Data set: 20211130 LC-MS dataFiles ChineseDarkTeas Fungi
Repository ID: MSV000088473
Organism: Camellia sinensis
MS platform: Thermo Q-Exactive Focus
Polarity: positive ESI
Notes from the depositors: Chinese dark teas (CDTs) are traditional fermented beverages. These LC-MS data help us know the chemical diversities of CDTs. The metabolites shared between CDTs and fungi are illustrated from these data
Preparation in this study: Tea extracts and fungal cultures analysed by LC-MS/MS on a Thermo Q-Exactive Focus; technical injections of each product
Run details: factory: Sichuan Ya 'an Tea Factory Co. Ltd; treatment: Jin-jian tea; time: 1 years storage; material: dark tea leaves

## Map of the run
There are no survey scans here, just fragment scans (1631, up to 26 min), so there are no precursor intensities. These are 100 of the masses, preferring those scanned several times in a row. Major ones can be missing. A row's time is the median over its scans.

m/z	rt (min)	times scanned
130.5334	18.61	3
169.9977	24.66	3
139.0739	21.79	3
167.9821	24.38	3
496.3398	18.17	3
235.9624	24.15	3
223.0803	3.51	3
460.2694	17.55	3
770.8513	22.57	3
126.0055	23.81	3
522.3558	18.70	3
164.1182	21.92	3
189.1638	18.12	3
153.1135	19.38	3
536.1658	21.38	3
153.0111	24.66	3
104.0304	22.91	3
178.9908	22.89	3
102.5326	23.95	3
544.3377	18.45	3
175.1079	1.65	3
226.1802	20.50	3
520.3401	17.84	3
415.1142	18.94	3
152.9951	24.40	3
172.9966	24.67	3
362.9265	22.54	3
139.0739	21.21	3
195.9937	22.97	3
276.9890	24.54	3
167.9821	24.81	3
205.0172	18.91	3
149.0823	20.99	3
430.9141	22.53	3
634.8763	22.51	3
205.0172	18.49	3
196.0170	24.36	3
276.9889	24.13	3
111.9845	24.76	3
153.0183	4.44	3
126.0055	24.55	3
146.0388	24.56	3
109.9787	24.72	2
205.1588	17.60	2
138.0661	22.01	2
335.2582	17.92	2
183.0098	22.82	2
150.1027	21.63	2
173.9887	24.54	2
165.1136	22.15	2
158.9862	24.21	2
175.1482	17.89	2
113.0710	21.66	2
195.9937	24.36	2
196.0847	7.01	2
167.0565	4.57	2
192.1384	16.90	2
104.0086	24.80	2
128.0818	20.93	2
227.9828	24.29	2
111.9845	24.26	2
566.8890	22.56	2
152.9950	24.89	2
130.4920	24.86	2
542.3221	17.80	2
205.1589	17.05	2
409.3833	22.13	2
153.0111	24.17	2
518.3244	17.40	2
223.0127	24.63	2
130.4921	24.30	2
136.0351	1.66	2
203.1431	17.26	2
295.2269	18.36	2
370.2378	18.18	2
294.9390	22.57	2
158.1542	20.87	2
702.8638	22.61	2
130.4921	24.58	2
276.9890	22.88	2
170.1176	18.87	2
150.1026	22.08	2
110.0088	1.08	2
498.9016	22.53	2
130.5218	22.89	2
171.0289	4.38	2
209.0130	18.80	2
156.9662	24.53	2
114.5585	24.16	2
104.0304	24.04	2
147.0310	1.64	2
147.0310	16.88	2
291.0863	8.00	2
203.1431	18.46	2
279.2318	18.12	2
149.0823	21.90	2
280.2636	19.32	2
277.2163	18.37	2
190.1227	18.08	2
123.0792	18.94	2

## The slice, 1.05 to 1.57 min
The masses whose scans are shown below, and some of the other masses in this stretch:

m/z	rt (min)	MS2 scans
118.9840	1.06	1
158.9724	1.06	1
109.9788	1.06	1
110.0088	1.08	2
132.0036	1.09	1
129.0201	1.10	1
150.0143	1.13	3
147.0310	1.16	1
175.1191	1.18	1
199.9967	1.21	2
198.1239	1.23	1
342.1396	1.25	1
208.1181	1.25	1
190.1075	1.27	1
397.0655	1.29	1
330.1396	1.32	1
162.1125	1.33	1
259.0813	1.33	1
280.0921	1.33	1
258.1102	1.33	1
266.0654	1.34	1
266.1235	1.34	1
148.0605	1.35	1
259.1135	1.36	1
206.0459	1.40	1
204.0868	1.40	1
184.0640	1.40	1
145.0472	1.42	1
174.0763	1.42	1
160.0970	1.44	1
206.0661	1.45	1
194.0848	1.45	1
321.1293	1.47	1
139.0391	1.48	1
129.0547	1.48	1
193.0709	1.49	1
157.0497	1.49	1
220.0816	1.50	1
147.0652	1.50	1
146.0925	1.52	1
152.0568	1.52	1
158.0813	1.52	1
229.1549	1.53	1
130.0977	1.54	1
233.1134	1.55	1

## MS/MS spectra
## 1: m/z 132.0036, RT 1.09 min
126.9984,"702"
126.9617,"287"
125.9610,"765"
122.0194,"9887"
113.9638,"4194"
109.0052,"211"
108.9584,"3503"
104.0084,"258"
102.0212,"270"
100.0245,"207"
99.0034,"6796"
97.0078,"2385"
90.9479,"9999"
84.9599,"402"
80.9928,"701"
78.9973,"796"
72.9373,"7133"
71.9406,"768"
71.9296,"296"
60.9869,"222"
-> Reads as inorganic or metal-containing ion. (p = 0.80)

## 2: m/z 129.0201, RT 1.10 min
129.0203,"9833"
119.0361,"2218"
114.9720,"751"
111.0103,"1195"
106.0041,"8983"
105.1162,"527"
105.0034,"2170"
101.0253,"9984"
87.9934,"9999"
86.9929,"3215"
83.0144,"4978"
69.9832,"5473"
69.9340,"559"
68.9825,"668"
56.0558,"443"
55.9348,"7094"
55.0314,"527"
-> Losses from the precursor: H2O to 111.0103, CO to 101.0253, CH2O2 to 83.0144. Formula: undetermined. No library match.

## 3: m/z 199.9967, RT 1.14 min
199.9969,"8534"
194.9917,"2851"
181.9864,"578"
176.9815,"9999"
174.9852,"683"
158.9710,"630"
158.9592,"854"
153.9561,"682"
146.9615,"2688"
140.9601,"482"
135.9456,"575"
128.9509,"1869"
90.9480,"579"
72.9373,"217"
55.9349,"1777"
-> Reads as inorganic or metal-containing ion. (p = 0.80)

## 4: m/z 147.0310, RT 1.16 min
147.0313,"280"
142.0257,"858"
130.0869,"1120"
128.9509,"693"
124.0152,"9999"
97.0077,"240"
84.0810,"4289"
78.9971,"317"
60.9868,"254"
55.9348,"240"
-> Formula: undetermined. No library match.

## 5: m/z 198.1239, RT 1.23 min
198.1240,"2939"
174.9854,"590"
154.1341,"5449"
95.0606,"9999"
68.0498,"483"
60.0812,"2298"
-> Likely Hercynine, C[N+](C)(C)C(Cc1cnc[nH]1)C(=O)[O-] (C9H15N3O2, [M+H]+). (p = 0.71). Class: Carboxylic acids and derivatives.
Peak formulas, by exact mass: 60.0812: C3H10N+ protonated trimethylamine; 68.0498: C4H6N+; 95.0606: C5H7N2+; 154.1341: C8H16N3+; 198.1240: precursor
Candidates for C9H15N3O2 [M+H]+, with the chance of each: Hercynine, C[N+](C)(C)C(Cc1cnc[nH]1)C(=O)[O-] (0.71); something else (0.29)

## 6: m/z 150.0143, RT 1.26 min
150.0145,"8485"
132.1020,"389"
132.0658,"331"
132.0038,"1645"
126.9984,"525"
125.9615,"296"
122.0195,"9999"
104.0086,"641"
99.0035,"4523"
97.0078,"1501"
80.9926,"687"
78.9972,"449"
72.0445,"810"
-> Losses from the precursor: H2O to 132.0038, CO to 122.0195. Formula: undetermined. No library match.

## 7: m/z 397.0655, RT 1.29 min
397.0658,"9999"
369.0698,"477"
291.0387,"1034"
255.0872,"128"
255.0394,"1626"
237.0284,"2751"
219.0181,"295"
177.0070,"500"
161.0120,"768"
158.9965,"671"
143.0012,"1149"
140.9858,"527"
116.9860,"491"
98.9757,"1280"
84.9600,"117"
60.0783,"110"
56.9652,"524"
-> Reads as calcium adduct ion (CaC12H21O12+). (p = 0.77)

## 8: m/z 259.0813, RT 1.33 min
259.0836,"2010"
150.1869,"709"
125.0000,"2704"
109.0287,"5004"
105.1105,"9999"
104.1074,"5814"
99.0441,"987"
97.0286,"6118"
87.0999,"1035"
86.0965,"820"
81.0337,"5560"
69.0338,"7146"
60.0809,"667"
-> Ion formula C11H15O7+; adduct and structure open. A better scan would help confirm this. (p = 0.96).
Peak formulas, by exact mass: 69.0338: C4H5O+; 81.0337: C5H5O+; 97.0286: C5H5O2+; 99.0441: C5H7O2+; 109.0287: C6H5O2+; 259.0836: precursor

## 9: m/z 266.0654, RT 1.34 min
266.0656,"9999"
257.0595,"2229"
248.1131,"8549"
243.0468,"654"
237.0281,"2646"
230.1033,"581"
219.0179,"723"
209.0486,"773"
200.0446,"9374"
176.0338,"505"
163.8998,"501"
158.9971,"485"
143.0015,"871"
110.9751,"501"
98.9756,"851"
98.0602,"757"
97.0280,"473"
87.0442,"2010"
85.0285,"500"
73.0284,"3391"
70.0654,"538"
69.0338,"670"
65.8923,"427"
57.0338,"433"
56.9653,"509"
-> Fragments with one fitting formula: 98.0602 C5H8NO+, 87.0442 C4H7O2+, 85.0285 C4H5O2+, 73.0284 C3H5O2+, 70.0654 C4H8N+, 69.0338 C4H5O+. Formula: undetermined. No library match.

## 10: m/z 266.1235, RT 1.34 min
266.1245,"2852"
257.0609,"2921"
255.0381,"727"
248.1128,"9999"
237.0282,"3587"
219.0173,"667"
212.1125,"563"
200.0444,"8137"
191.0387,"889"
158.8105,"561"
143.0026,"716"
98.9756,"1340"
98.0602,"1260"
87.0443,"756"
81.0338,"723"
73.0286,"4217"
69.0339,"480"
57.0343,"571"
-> Ion C10H20NO7+, likely [M+H]+ of C10H19NO7; structure open.

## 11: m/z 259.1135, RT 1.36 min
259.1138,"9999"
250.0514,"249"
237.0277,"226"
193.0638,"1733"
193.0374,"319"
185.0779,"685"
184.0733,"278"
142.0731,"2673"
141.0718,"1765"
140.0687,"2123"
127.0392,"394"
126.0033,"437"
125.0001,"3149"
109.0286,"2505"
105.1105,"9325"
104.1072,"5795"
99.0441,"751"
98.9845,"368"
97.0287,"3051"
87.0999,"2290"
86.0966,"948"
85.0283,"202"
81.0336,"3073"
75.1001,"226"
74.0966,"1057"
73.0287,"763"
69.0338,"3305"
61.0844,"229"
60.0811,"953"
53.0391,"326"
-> Ion formula C8H21NO6P+; adduct and structure open. (p = 0.97) Class: Glycerophospholipids. The selected precursor is its M+1 isotope peak.

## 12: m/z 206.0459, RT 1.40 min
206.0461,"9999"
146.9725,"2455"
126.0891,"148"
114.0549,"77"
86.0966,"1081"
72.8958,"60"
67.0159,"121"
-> Likely choline sulfate, C[N+](C)(C)CCOS(=O)(=O)[O-] (C5H13NO4S, [M+Na]+). (p = 0.80). Class: Organic sulfuric acids and derivatives.
Peak formulas, by exact mass: 67.0159: C2H4NaO+; 86.0966: C5H12N+; 126.0891: C5H13NNaO+; 146.9725: C2H4NaO4S+; 206.0461: precursor
Candidates for C5H13NO4S [M+Na]+, with the chance of each: choline sulfate, C[N+](C)(C)CCOS(=O)(=O)[O-] (0.80); something else (0.20)

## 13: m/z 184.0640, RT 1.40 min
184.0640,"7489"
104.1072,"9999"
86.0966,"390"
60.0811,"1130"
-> Elutes with scan 12, and together they fit one molecule, C5H13NO4S, as [M+Na]+ there and [M+H]+ here. Likely choline sulfate, C[N+](C)(C)CCOS(=O)(=O)[O-] (C5H13NO4S, [M+H]+). (p = 0.82). Class: Organic sulfuric acids and derivatives.
Peak formulas, by exact mass: 60.0811: C3H10N+ protonated trimethylamine; 104.1072: C5H14NO+ choline; 184.0640: precursor
Candidates for C5H13NO4S [M+H]+, with the chance of each: choline sulfate, C[N+](C)(C)CCOS(=O)(=O)[O-] (0.82); something else (0.18)

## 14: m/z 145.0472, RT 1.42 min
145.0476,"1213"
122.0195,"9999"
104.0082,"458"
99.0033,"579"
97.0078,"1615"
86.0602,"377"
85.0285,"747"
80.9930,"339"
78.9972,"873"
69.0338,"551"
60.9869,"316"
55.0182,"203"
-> Ion formula C4H10NaO4+; adduct and structure open. Some main peaks are unassigned, so the spectrum may be mixed.

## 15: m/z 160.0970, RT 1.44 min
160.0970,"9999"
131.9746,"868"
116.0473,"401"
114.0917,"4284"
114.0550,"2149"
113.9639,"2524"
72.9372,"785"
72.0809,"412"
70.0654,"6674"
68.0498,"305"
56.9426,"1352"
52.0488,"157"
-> Ion C7H14NO3+, likely [M+H]+ of C7H13NO3; structure open. (p = 0.90).
Peak formulas, by exact mass: 68.0498: C4H6N+; 70.0654: C4H8N+; 72.0809: C4H10N+; 114.0550: C5H8NO2+; 114.0917: C6H12NO+; 160.0970: precursor
Candidates for C7H13NO3 [M+H]+, with the chance of each: Medicanine, O=C(O)C1CCN1CCCO (0.42); 1-(2-hydroxyethyl)pyrrolidine-2-carboxylic acid, O=C(O)C1CCCN1CCO (0.06); 1-(1-hydroxyethyl)pyrrolidine-2-carboxylic acid, CC(O)N1CCCC1C(=O)O (0.05); something else (0.47)

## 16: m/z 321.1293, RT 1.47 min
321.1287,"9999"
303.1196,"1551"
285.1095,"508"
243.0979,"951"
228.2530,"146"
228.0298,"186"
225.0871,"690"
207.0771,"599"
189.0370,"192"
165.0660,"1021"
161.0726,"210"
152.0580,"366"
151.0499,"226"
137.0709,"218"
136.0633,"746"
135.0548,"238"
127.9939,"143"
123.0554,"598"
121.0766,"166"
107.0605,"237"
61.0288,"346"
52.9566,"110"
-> Ion formula probably C12H21N2O8+. (p = 0.78).
Peak formulas, by exact mass: 61.0288: C2H5O2+; 107.0605: C6H7N2+; 121.0766: C7H9N2+; 123.0554: C6H7N2O+; 135.0548: C7H7N2O+; 136.0633: C7H8N2O+•; 137.0709: C7H9N2O+; 151.0499: C7H7N2O2+; 152.0580: C7H8N2O2+•; 165.0660: C8H9N2O2+; 207.0771: C10H11N2O3+; 225.0871: C10H13N2O4+; 243.0979: C10H15N2O5+; 285.1095: C12H17N2O6+; 303.1196: C12H19N2O7+; 321.1287: precursor
Candidates for C12H20N2O8 [M+H]+, with the chance of each: Fructosazine, OCC(O)C(O)C(O)c1cnc(C(O)C(O)C(O)CO)cn1 (0.48); 5-N-Acetyl-7-N-formyl-pseudaminic acid, CC(=O)NC1C(O)CC(O)(C(=O)O)OC1C(NC=O)C(C)O (0.06); CC(=O)NC(C(C)O)C1OC(O)(C(=O)O)CC(O)C1NC=O (0.04); something else (0.42)

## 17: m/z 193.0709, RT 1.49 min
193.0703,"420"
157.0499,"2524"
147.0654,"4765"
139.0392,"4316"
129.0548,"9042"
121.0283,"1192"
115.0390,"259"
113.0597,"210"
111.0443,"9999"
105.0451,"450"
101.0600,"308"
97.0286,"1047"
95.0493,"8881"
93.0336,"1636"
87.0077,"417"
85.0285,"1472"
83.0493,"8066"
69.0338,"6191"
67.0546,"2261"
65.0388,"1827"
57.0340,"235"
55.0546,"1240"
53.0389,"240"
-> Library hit: Quinic acid; C7H12O6; [M+H]+; O=C(O)C1(O)CC(O)C(O)C(O)C1. Class: Organooxygen compounds.
Peak formulas, by exact mass: 55.0546: C4H7+; 65.0388: C5H5+; 67.0546: C5H7+; 69.0338: C4H5O+; 83.0493: C5H7O+; 85.0285: C4H5O2+; 87.0077: C3H3O3+; 93.0336: C6H5O+; 95.0493: C6H7O+; 97.0286: C5H5O2+; 101.0600: C5H9O2+; 111.0443: C6H7O2+; 115.0390: C5H7O3+; 121.0283: C7H5O2+; 129.0548: C6H9O3+; 139.0392: C7H7O3+; 147.0654: C6H11O4+; 157.0499: C7H9O4+; 193.0703: precursor

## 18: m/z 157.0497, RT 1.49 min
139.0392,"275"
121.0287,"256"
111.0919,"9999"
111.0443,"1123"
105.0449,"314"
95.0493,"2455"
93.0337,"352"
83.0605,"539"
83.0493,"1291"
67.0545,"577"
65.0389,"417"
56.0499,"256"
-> Comes out with scan 17, and the two masses fit one molecule, C7H12O6, as [M+H]+ there and [M+H-2H2O]+ here. So this ion is probably C7H9O4+.

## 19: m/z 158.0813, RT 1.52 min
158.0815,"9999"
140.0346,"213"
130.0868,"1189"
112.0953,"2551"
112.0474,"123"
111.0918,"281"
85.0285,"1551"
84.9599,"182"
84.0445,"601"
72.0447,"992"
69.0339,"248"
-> Ion formula C7H12NO3+; adduct and structure open. A better scan would help confirm this. (p = 0.97).
Peak formulas, by exact mass: 69.0339: C4H5O+; 72.0447: C3H6NO+; 84.0445: C4H6NO+; 85.0285: C4H5O2+; 130.0868: C6H12NO2+; 158.0815: precursor
Candidates for C7H11NO3 [M+H]+, with the chance of each: N-ethyl-5-oxooxolane-2-carboxamide, CCNC(=O)C1CCC(=O)O1 (0.16); something else (0.84)

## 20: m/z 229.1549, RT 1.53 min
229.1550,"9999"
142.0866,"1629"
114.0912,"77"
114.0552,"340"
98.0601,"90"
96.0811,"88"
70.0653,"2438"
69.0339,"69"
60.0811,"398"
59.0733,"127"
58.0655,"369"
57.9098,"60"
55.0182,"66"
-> Tentatively Tmap, CC(C(=O)N1CCCC1C(=O)[O-])[N+](C)(C)C or a related isomer (C11H21N2O3, [M]+). (p = 0.51). Class: Carboxylic acids and derivatives.
Peak formulas, by exact mass: 58.0655: C3H8N+; 60.0811: C3H10N+; 70.0653: C4H8N+; 114.0552: C5H8NO2+; 142.0866: C7H12NO2+; 229.1550: precursor
Candidates for C11H20N2O3 [M]+, with the chance of each: Tmap, CC(C(=O)N1CCCC1C(=O)[O-])[N+](C)(C)C (0.44); something else (0.56)

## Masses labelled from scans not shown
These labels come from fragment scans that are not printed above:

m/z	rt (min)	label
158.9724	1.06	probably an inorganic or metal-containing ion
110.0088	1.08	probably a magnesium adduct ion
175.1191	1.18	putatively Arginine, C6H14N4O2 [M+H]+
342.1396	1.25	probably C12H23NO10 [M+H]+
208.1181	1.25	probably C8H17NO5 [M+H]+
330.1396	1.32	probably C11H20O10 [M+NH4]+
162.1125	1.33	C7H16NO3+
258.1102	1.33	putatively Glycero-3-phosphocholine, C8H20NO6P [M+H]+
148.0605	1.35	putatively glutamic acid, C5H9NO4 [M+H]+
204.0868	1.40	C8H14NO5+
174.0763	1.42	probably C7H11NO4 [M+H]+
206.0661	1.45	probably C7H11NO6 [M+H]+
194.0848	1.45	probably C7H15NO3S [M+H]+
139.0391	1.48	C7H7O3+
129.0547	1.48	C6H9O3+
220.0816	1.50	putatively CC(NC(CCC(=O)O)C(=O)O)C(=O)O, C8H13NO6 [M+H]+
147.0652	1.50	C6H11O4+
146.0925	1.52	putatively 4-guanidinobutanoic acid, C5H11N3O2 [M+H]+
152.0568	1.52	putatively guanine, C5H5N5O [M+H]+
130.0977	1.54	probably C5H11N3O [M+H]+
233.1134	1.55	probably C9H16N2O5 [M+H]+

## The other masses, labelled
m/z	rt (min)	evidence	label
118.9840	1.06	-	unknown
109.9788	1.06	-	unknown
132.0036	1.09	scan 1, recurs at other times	probably an inorganic or metal-containing ion (perhaps background, or a peak's tail)
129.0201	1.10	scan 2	unknown
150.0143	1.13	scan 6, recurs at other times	unknown (perhaps background, or a peak's tail)
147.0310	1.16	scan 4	unknown
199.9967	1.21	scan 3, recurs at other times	probably an inorganic or metal-containing ion (perhaps background, or a peak's tail)
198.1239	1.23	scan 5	likely Hercynine, C9H15N3O2 [M+H]+
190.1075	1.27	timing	probably [M+H-H2O]+ of the molecule that gives 208.1181 (C8H17NO5)
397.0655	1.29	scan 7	probably a calcium adduct ion
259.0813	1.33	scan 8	probably C11H15O7+
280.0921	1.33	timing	probably [M+Na]+ of the molecule that gives 258.1102 (putatively Glycero-3-phosphocholine)
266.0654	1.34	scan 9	unknown
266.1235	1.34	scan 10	probably C10H19NO7 [M+H]+
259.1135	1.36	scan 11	perhaps an isotope peak of C8H21NO6P+
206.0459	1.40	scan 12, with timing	probably [M+Na]+ of the molecule that gives 184.0640 (likely choline sulfate)
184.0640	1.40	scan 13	likely choline sulfate, C5H13NO4S [M+H]+
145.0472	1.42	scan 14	probably C4H10NaO4+ (the spectrum may be mixed)
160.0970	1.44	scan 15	probably C7H13NO3 [M+H]+
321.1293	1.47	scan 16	tentatively C12H21N2O8+
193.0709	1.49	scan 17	putatively Quinic acid, C7H12O6 [M+H]+
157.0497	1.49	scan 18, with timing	probably [M+H-2H2O]+ of the molecule that gives 193.0709 (putatively Quinic acid)
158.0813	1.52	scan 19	probably C7H12NO3+
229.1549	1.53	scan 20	tentatively Tmap or an isomer, C11H21N2O3 [M]+

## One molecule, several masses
- At 1.25 min, 2 masses probably come from one molecule, C8H17NO5: 208.1181 [M+H]+ and 190.1075 [M+H-H2O]+.
- At 1.33 min, 2 masses probably come from one molecule, putatively Glycero-3-phosphocholine (C8H20NO6P): 258.1102 [M+H]+ and 280.0921 [M+Na]+.
- At 1.40 min, 2 masses probably come from one molecule, likely choline sulfate (C5H13NO4S): 184.0640 [M+H]+ and 206.0459 [M+Na]+.
- At 1.49 min, 2 masses probably come from one molecule, putatively Quinic acid (C7H12O6): 193.0709 [M+H]+ and 157.0497 [M+H-2H2O]+.